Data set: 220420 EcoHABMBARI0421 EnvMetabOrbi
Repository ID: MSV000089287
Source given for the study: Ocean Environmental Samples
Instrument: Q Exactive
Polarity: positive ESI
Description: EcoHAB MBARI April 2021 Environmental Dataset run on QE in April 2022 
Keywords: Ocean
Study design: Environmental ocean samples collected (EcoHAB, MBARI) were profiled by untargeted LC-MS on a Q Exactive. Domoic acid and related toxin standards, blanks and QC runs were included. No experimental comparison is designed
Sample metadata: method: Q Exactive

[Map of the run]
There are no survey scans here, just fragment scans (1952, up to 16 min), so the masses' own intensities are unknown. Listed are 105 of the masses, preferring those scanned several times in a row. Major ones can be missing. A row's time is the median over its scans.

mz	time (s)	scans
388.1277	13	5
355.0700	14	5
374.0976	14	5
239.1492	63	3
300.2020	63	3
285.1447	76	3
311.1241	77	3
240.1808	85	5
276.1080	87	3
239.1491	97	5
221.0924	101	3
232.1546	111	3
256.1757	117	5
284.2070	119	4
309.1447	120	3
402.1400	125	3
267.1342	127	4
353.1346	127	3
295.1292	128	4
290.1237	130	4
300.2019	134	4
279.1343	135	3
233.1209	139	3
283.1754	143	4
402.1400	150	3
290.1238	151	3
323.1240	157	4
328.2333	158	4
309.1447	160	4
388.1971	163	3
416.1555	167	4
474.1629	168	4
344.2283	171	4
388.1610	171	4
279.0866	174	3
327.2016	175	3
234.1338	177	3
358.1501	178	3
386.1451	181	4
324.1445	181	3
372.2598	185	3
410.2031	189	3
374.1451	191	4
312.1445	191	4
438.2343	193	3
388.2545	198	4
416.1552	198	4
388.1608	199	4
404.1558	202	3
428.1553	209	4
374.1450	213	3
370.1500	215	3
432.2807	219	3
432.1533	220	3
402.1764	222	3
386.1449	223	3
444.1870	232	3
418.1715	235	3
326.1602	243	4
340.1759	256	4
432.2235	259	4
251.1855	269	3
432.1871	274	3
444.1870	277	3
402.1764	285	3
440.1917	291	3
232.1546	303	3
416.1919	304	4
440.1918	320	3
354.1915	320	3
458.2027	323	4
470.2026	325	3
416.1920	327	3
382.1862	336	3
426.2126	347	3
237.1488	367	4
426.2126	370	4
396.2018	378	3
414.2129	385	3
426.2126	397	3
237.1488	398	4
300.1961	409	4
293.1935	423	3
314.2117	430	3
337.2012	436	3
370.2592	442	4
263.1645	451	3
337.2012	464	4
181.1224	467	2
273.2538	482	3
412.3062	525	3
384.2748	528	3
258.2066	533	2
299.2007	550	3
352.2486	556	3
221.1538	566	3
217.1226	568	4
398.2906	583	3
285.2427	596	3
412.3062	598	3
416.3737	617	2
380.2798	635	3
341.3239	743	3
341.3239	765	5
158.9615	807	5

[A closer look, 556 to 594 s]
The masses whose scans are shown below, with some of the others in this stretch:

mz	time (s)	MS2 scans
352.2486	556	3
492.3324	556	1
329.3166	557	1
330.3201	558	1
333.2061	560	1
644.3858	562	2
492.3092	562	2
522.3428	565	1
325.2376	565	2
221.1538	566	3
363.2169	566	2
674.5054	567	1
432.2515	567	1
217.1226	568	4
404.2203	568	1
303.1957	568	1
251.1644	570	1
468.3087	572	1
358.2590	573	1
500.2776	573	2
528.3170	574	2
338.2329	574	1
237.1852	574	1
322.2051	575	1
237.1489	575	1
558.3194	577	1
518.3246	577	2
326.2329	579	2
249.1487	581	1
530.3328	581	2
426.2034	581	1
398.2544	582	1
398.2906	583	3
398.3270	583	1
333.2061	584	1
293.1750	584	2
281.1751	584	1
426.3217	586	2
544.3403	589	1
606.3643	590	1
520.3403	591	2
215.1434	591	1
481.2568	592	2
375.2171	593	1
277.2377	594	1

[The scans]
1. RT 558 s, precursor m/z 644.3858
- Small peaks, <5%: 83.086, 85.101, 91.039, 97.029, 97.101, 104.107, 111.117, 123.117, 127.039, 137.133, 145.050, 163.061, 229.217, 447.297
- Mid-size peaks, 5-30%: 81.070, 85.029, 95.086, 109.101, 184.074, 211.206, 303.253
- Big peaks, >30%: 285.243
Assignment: Tentative composition C29H58NO14+.
Peaks: m/z 81.070 C6H9+ | m/z 85.029 C4H5O2+ | m/z 91.039 C3H7O3+ | m/z 95.086 C7H11+ | m/z 109.101 C8H13+ | m/z 123.117 C9H15+ | m/z 127.039 C6H7O3+ | m/z 145.050 C6H9O4+ | m/z 211.206 C14H27O+ | m/z 229.217 C14H29O2+ | m/z 285.243 C17H33O3+ | m/z 303.253 C17H35O4+

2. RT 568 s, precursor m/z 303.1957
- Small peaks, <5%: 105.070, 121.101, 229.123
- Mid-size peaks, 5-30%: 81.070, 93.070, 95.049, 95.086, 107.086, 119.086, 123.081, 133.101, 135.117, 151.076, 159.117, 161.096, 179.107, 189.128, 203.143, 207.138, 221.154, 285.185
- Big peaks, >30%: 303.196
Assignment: Ion formula C19H27O3+; adduct and structure open.
Peaks: m/z 81.070 C6H9+ | m/z 93.070 C7H9+ | m/z 95.049 C6H7O+ | m/z 95.086 C7H11+ | m/z 105.070 C8H9+ | m/z 107.086 C8H11+ | m/z 119.086 C9H11+ | m/z 121.101 C9H13+ | m/z 123.081 C8H11O+ | m/z 133.101 C10H13+ | m/z 135.117 C10H15+ | m/z 151.076 C9H11O2+ | m/z 159.117 C12H15+ | m/z 161.096 C11H13O+ | m/z 179.107 C11H15O2+ | m/z 189.128 C13H17O+ | m/z 203.143 C14H19O+ | m/z 207.138 C13H19O2+ (loss of C6H8O) | m/z 221.154 C14H21O2+ (loss of C5H6O) | m/z 229.123 C15H17O2+ (loss of C4H10O) | m/z 285.185 C19H25O2+ (loss of H2O) | m/z 303.196 C19H27O3+ precursor

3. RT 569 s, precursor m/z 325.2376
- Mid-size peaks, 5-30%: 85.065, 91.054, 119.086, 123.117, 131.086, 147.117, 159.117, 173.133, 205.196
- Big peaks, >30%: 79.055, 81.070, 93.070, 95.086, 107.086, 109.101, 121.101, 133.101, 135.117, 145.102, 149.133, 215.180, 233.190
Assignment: Probably MG 16:3, C19H32O4, as [M+H]+.
Peaks: m/z 79.055 C6H7+ | m/z 81.070 C6H9+ | m/z 85.065 C5H9O+ | m/z 91.054 C7H7+ | m/z 93.070 C7H9+ | m/z 95.086 C7H11+ | m/z 107.086 C8H11+ | m/z 109.101 C8H13+ | m/z 119.086 C9H11+ | m/z 121.101 C9H13+ | m/z 123.117 C9H15+ | m/z 131.086 C10H11+ | m/z 133.101 C10H13+ | m/z 135.117 C10H15+ | m/z 145.102 C11H13+ | m/z 147.117 C11H15+ | m/z 149.133 C11H17+ | m/z 159.117 C12H15+ | m/z 173.133 C13H17+ | m/z 205.196 C15H25+ | m/z 215.180 C16H23+ | m/z 233.190 C16H25O+ (loss of C3H8O3)

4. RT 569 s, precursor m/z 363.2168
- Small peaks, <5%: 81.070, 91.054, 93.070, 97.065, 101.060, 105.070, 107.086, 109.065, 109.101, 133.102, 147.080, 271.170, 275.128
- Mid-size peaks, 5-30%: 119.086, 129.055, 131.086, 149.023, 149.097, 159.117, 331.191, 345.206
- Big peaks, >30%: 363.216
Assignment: C21H31O5+; most likely C21H30O5 as [M+H]+. No structure assigned.
Peaks: m/z 81.070 C6H9+ | m/z 91.054 C7H7+ | m/z 93.070 C7H9+ | m/z 97.065 C6H9O+ | m/z 101.060 C5H9O2+ | m/z 105.070 C8H9+ | m/z 107.086 C8H11+ | m/z 109.065 C7H9O+ | m/z 109.101 C8H13+ | m/z 119.086 C9H11+ | m/z 129.055 C6H9O3+ | m/z 131.086 C10H11+ | m/z 133.102 C10H13+ | m/z 147.080 C10H11O+ | m/z 149.023 C8H5O3+ | m/z 149.097 C10H13O+ | m/z 159.117 C12H15+ | m/z 271.170 C18H23O2+ (loss of C3H8O3) | m/z 275.128 C16H19O4+ (loss of C5H12O) | m/z 331.191 C20H27O4+ (loss of CH4O) | m/z 345.206 C21H29O4+ (loss of H2O) | m/z 363.216 C21H31O5+ precursor

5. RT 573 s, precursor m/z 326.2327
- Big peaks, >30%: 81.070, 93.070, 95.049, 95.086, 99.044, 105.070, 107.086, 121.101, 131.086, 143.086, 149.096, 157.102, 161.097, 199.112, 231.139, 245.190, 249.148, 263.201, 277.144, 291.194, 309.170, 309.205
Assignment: C18H32NO4+; most likely C18H28O4 as [M+NH4]+. No structure assigned.
Peaks: m/z 81.070 C6H9+ | m/z 93.070 C7H9+ | m/z 95.049 C6H7O+ | m/z 95.086 C7H11+ | m/z 99.044 C5H7O2+ | m/z 105.070 C8H9+ | m/z 107.086 C8H11+ | m/z 121.101 C9H13+ | m/z 131.086 C10H11+ | m/z 143.086 C11H11+ | m/z 149.096 C10H13O+ | m/z 157.102 C12H13+ | m/z 161.097 C11H13O+ | m/z 231.139 C15H19O2+ | m/z 245.190 C17H25O+ | m/z 249.148 C15H21O3+ | m/z 263.201 C17H27O2+ (loss of CH5NO2)

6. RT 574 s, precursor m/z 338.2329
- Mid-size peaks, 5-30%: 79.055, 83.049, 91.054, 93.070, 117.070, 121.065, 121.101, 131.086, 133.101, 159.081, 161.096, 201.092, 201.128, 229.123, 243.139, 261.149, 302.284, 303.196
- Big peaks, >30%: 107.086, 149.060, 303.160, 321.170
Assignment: C19H32NO4+; most likely C19H28O4 as [M+NH4]+. No structure assigned.
Peaks: m/z 79.055 C6H7+ | m/z 83.049 C5H7O+ | m/z 91.054 C7H7+ | m/z 93.070 C7H9+ | m/z 107.086 C8H11+ | m/z 117.070 C9H9+ | m/z 121.065 C8H9O+ | m/z 121.101 C9H13+ | m/z 131.086 C10H11+ | m/z 133.101 C10H13+ | m/z 149.060 C9H9O2+ | m/z 159.081 C11H11O+ | m/z 161.096 C11H13O+ | m/z 243.139 C16H19O2+ | m/z 261.149 C16H21O3+ | m/z 303.196 C19H27O3+ (loss of H2O + NH3)

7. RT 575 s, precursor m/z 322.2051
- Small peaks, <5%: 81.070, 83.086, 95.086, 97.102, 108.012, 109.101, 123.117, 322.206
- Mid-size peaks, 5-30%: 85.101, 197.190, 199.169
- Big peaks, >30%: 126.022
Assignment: C15H32NO4S+; most likely C15H31NO4S as [M+H]+. No structure assigned. Class: Fatty Acyls.
Peaks: m/z 85.101 C6H13+ | m/z 108.012 C2H6NO2S+ | m/z 126.022 C2H8NO3S+ | m/z 197.190 C13H25O+ | m/z 199.169 C12H23O2+ | m/z 322.206 C15H32NO4S+ precursor

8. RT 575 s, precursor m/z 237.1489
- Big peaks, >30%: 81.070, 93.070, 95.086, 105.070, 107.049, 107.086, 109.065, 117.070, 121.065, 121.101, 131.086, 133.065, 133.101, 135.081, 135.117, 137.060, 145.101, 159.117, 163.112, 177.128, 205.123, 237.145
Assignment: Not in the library, but it fragments like Methyl jasmonate (CCC=CCC1C(=O)CCC1CC(=O)OC) offset by +12.0000 = +C. That gives C14H20O3 ([M+H]+). The formula is firmer than the structure.
Peaks: m/z 81.070 C6H9+ | m/z 93.070 C7H9+ | m/z 95.086 C7H11+ | m/z 105.070 C8H9+ | m/z 107.049 C7H7O+ | m/z 107.086 C8H11+ | m/z 109.065 C7H9O+ | m/z 117.070 C9H9+ | m/z 121.065 C8H9O+ | m/z 121.101 C9H13+ | m/z 131.086 C10H11+ | m/z 133.101 C10H13+ | m/z 135.081 C9H11O+ | m/z 135.117 C10H15+ | m/z 137.060 C8H9O2+ | m/z 145.101 C11H13+ (loss of C3H8O3) | m/z 159.117 C12H15+ (loss of C2H6O3) | m/z 163.112 C11H15O+ (loss of C3H6O2) | m/z 177.128 C12H17O+ (loss of C2H4O2) | m/z 205.123 C13H17O2+ (loss of CH4O)

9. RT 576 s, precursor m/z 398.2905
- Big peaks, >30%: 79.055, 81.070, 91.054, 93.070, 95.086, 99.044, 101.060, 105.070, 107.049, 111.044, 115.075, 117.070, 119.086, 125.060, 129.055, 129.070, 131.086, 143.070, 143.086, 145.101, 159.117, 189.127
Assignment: Ion formula C22H40NO5+; adduct and structure open.
Peaks: m/z 79.055 C6H7+ | m/z 81.070 C6H9+ | m/z 91.054 C7H7+ | m/z 93.070 C7H9+ | m/z 95.086 C7H11+ | m/z 99.044 C5H7O2+ | m/z 101.060 C5H9O2+ | m/z 105.070 C8H9+ | m/z 107.049 C7H7O+ | m/z 111.044 C6H7O2+ | m/z 115.075 C6H11O2+ | m/z 117.070 C9H9+ | m/z 119.086 C9H11+ | m/z 125.060 C7H9O2+ | m/z 129.055 C6H9O3+ | m/z 129.070 C10H9+ | m/z 131.086 C10H11+ | m/z 143.070 C7H11O3+ | m/z 143.086 C11H11+ | m/z 145.101 C11H13+ | m/z 159.117 C12H15+ | m/z 189.127 C13H17O+

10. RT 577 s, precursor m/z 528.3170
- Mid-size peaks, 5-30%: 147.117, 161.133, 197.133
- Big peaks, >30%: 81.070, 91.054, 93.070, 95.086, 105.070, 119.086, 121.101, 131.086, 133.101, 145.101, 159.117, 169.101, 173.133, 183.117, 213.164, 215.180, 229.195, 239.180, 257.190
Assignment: Tentative composition C27H46NO9+.
Peaks: m/z 81.070 C6H9+ | m/z 91.054 C7H7+ | m/z 93.070 C7H9+ | m/z 95.086 C7H11+ | m/z 105.070 C8H9+ | m/z 119.086 C9H11+ | m/z 121.101 C9H13+ | m/z 131.086 C10H11+ | m/z 133.101 C10H13+ | m/z 145.101 C11H13+ | m/z 147.117 C11H15+ | m/z 159.117 C12H15+ | m/z 161.133 C12H17+ | m/z 169.101 C13H13+ | m/z 173.133 C13H17+ | m/z 183.117 C14H15+ | m/z 197.133 C15H17+ | m/z 213.164 C16H21+ | m/z 215.180 C16H23+ | m/z 229.195 C17H25+ | m/z 239.180 C18H23+ | m/z 257.190 C18H25O+

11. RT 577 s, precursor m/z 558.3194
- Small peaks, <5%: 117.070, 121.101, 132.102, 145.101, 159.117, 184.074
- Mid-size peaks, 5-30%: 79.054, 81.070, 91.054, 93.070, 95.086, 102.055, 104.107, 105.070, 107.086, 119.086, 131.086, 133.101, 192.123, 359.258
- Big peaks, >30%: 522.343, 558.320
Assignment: Mass differences fit HCl to 522.343. By mass alone: 159.117 C12H15+, 133.101 C10H13+, 132.102 C6H14NO2+, 131.086 C10H11+, 121.101 C9H13+, 119.086 C9H11+, 117.070 C9H9+, 107.086 C8H11+, 105.070 C8H9+, 104.107 C5H14NO+, 102.055 C4H8NO2+, 95.086 C7H11+, 93.070 C7H9+, 91.054 C7H7+, 81.070 C6H9+, 79.054 C6H7+. Commonly read as 104.107 (choline), 91.054 (benzyl or tropylium), though other structures fit.

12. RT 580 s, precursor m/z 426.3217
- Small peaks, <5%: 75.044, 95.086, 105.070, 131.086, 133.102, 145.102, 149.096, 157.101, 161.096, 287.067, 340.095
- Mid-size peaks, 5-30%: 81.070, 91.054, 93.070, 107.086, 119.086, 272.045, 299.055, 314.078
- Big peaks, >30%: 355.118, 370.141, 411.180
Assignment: C24H44NO5+; most likely C24H40O5 as [M+NH4]+. No structure assigned.

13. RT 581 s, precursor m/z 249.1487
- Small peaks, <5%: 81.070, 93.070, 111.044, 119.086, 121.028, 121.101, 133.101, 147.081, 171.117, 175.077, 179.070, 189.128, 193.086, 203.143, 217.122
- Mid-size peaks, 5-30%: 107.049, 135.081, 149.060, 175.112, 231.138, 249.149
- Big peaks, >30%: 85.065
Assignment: Ion formula C15H21O3+; adduct and structure open.
Peaks: m/z 85.065 C5H9O+ | m/z 107.049 C7H7O+ | m/z 135.081 C9H11O+ | m/z 149.060 C9H9O2+ | m/z 175.112 C12H15O+ (loss of C3H6O2) | m/z 179.070 C10H11O3+ (loss of C5H10) | m/z 231.138 C15H19O2+ (loss of H2O) | m/z 249.149 C15H21O3+ precursor

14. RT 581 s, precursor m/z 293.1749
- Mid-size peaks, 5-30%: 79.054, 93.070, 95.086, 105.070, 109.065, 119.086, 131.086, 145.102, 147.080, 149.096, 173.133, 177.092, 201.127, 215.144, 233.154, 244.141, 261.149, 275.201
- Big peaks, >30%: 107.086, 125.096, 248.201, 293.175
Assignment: Ion formula C17H25O4+; adduct and structure open.
Peaks: m/z 79.054 C6H7+ | m/z 93.070 C7H9+ | m/z 95.086 C7H11+ | m/z 105.070 C8H9+ | m/z 107.086 C8H11+ | m/z 109.065 C7H9O+ | m/z 119.086 C9H11+ | m/z 125.096 C8H13O+ | m/z 131.086 C10H11+ | m/z 145.102 C11H13+ | m/z 147.080 C10H11O+ | m/z 149.096 C10H13O+ | m/z 173.133 C13H17+ | m/z 177.092 C11H13O2+ | m/z 201.127 C14H17O+ (loss of C3H8O3) | m/z 215.144 C15H19O+ (loss of C2H6O3) | m/z 233.154 C15H21O2+ (loss of C2H4O2) | m/z 261.149 C16H21O3+ (loss of CH4O) | m/z 293.175 C17H25O4+ precursor

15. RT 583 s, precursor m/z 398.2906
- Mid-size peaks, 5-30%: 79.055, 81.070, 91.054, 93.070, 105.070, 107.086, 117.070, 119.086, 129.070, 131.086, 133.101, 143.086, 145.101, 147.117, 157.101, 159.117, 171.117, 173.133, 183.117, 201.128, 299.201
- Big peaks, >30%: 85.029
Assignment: Ion formula C22H40NO5+; adduct and structure open.
Peaks: m/z 79.055 C6H7+ | m/z 81.070 C6H9+ | m/z 85.029 C4H5O2+ | m/z 91.054 C7H7+ | m/z 93.070 C7H9+ | m/z 105.070 C8H9+ | m/z 107.086 C8H11+ | m/z 117.070 C9H9+ | m/z 119.086 C9H11+ | m/z 129.070 C10H9+ | m/z 131.086 C10H11+ | m/z 133.101 C10H13+ | m/z 143.086 C11H11+ | m/z 145.101 C11H13+ | m/z 147.117 C11H15+ | m/z 157.101 C12H13+ | m/z 159.117 C12H15+ | m/z 171.117 C13H15+ | m/z 173.133 C13H17+ | m/z 183.117 C14H15+ | m/z 201.128 C14H17O+ | m/z 299.201 C20H27O2+

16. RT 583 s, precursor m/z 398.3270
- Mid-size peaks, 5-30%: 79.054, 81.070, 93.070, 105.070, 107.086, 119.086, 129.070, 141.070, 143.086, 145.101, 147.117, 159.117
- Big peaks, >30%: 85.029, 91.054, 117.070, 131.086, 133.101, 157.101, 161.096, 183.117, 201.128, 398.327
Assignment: Precursor ion composition C23H44NO4+; no structure assigned.
Peaks: m/z 79.054 C6H7+ | m/z 81.070 C6H9+ | m/z 85.029 C4H5O2+ | m/z 91.054 C7H7+ | m/z 93.070 C7H9+ | m/z 105.070 C8H9+ | m/z 107.086 C8H11+ | m/z 117.070 C9H9+ | m/z 119.086 C9H11+ | m/z 129.070 C10H9+ | m/z 131.086 C10H11+ | m/z 133.101 C10H13+ | m/z 141.070 C11H9+ | m/z 143.086 C11H11+ | m/z 145.101 C11H13+ | m/z 147.117 C11H15+ | m/z 157.101 C12H13+ | m/z 159.117 C12H15+ | m/z 161.096 C11H13O+ | m/z 183.117 C14H15+ | m/z 201.128 C14H17O+ | m/z 398.327 C23H44NO4+ precursor

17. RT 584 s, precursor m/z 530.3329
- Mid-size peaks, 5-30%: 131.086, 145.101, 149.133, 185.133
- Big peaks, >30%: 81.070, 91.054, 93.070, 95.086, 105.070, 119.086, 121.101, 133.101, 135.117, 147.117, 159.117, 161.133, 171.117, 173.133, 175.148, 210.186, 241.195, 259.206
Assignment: Ion formula C27H48NO9+; adduct and structure open.
Peaks: m/z 81.070 C6H9+ | m/z 91.054 C7H7+ | m/z 93.070 C7H9+ | m/z 95.086 C7H11+ | m/z 105.070 C8H9+ | m/z 119.086 C9H11+ | m/z 121.101 C9H13+ | m/z 131.086 C10H11+ | m/z 133.101 C10H13+ | m/z 135.117 C10H15+ | m/z 145.101 C11H13+ | m/z 147.117 C11H15+ | m/z 149.133 C11H17+ | m/z 159.117 C12H15+ | m/z 161.133 C12H17+ | m/z 171.117 C13H15+ | m/z 173.133 C13H17+ | m/z 175.148 C13H19+ | m/z 185.133 C14H17+ | m/z 210.186 C13H24NO+ | m/z 241.195 C18H25+ | m/z 259.206 C18H27O+

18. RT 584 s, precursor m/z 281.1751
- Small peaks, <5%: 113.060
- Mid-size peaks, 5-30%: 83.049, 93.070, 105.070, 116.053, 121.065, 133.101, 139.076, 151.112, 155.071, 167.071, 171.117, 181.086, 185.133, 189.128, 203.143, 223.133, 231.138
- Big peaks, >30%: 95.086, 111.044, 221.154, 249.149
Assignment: C16H25O4+; most likely C16H24O4 as [M+H]+. No structure assigned.
Peaks: m/z 83.049 C5H7O+ | m/z 93.070 C7H9+ | m/z 95.086 C7H11+ | m/z 105.070 C8H9+ | m/z 111.044 C6H7O2+ | m/z 113.060 C6H9O2+ | m/z 121.065 C8H9O+ | m/z 133.101 C10H13+ | m/z 139.076 C8H11O2+ | m/z 151.112 C10H15O+ | m/z 155.071 C8H11O3+ | m/z 167.071 C9H11O3+ | m/z 171.117 C13H15+ | m/z 181.086 C10H13O3+ | m/z 185.133 C14H17+ | m/z 189.128 C13H17O+ (loss of C3H8O3) | m/z 203.143 C14H19O+ (loss of C2H6O3) | m/z 221.154 C14H21O2+ (loss of C2H4O2) | m/z 223.133 C13H19O3+ (loss of C3H6O) | m/z 231.138 C15H19O2+ | m/z 249.149 C15H21O3+ (loss of CH4O)

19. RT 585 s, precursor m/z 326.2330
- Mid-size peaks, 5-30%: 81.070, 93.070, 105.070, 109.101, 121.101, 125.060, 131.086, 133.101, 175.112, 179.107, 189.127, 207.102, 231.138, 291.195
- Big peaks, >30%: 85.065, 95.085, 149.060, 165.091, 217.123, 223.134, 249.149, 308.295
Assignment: Tentative composition C18H32NO4+.
Peaks: m/z 81.070 C6H9+ | m/z 85.065 C5H9O+ | m/z 93.070 C7H9+ | m/z 95.085 C7H11+ | m/z 105.070 C8H9+ | m/z 109.101 C8H13+ | m/z 121.101 C9H13+ | m/z 125.060 C7H9O2+ | m/z 131.086 C10H11+ | m/z 133.101 C10H13+ | m/z 149.060 C9H9O2+ | m/z 165.091 C10H13O2+ | m/z 175.112 C12H15O+ | m/z 179.107 C11H15O2+ | m/z 223.134 C13H19O3+ | m/z 231.138 C15H19O2+ | m/z 249.149 C15H21O3+ | m/z 291.195 C18H27O3+ (loss of H2O + NH3)

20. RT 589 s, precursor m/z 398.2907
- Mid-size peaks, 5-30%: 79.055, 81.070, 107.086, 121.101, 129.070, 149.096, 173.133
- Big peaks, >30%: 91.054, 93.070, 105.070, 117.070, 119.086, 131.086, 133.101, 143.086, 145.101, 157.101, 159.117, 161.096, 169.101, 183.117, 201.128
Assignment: Ion formula C22H40NO5+; adduct and structure open.
Peaks: m/z 79.055 C6H7+ | m/z 81.070 C6H9+ | m/z 91.054 C7H7+ | m/z 93.070 C7H9+ | m/z 105.070 C8H9+ | m/z 107.086 C8H11+ | m/z 117.070 C9H9+ | m/z 119.086 C9H11+ | m/z 121.101 C9H13+ | m/z 129.070 C10H9+ | m/z 131.086 C10H11+ | m/z 133.101 C10H13+ | m/z 143.086 C11H11+ | m/z 145.101 C11H13+ | m/z 149.096 C10H13O+ | m/z 157.101 C12H13+ | m/z 159.117 C12H15+ | m/z 161.096 C11H13O+ | m/z 169.101 C13H13+ | m/z 173.133 C13H17+ | m/z 183.117 C14H15+ | m/z 201.128 C14H17O+

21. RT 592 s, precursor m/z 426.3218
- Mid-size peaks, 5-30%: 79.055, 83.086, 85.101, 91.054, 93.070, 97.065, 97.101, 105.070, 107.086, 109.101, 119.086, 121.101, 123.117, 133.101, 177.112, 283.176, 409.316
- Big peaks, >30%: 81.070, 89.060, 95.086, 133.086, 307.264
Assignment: C24H44NO5+; most likely C24H40O5 as [M+NH4]+. No structure assigned.
Peaks: m/z 79.055 C6H7+ | m/z 81.070 C6H9+ | m/z 83.086 C6H11+ | m/z 85.101 C6H13+ | m/z 91.054 C7H7+ | m/z 93.070 C7H9+ | m/z 95.086 C7H11+ | m/z 97.065 C6H9O+ | m/z 97.101 C7H13+ | m/z 105.070 C8H9+ | m/z 107.086 C8H11+ | m/z 109.101 C8H13+ | m/z 119.086 C9H11+ | m/z 121.101 C9H13+ | m/z 123.117 C9H15+ | m/z 133.101 C10H13+ | m/z 307.264 C20H35O2+

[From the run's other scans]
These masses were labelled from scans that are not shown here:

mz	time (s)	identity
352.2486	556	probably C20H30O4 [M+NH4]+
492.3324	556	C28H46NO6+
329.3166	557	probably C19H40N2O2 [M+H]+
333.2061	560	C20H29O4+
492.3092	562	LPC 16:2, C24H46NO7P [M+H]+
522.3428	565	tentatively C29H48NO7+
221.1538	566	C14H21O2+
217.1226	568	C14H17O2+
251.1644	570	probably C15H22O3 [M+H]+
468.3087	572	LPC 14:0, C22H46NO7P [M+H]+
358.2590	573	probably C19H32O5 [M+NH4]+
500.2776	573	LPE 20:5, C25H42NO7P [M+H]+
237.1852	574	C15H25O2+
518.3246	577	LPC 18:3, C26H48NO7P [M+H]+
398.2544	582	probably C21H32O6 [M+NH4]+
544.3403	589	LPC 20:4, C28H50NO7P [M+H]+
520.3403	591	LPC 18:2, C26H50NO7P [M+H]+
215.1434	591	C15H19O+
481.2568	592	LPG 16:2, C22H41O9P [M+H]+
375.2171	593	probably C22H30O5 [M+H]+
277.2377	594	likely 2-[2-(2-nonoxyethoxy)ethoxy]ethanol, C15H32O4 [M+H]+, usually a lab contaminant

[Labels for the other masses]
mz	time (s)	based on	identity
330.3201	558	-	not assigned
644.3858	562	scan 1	tentatively C29H58NO14+
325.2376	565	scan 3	likely MG 16:3, C19H32O4 [M+H]+
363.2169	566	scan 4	probably C21H30O5 [M+H]+
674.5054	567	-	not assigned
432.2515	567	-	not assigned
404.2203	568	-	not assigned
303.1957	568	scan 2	C19H27O3+
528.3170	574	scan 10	tentatively C27H46NO9+
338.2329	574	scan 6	probably C19H28O4 [M+NH4]+
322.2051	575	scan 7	probably C15H31NO4S [M+H]+
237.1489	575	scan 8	probably C14H20O3 [M+H]+
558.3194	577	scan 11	not assigned
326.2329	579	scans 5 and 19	probably C18H28O4 [M+NH4]+
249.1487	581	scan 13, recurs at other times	C15H21O3+ (perhaps background, or a peak's tail)
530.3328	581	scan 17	C27H48NO9+
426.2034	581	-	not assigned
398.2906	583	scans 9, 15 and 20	C22H40NO5+
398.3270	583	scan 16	C23H44NO4+
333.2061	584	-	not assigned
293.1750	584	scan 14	C17H25O4+
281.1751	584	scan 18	probably C16H24O4 [M+H]+
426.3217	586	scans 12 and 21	probably C24H40O5 [M+NH4]+
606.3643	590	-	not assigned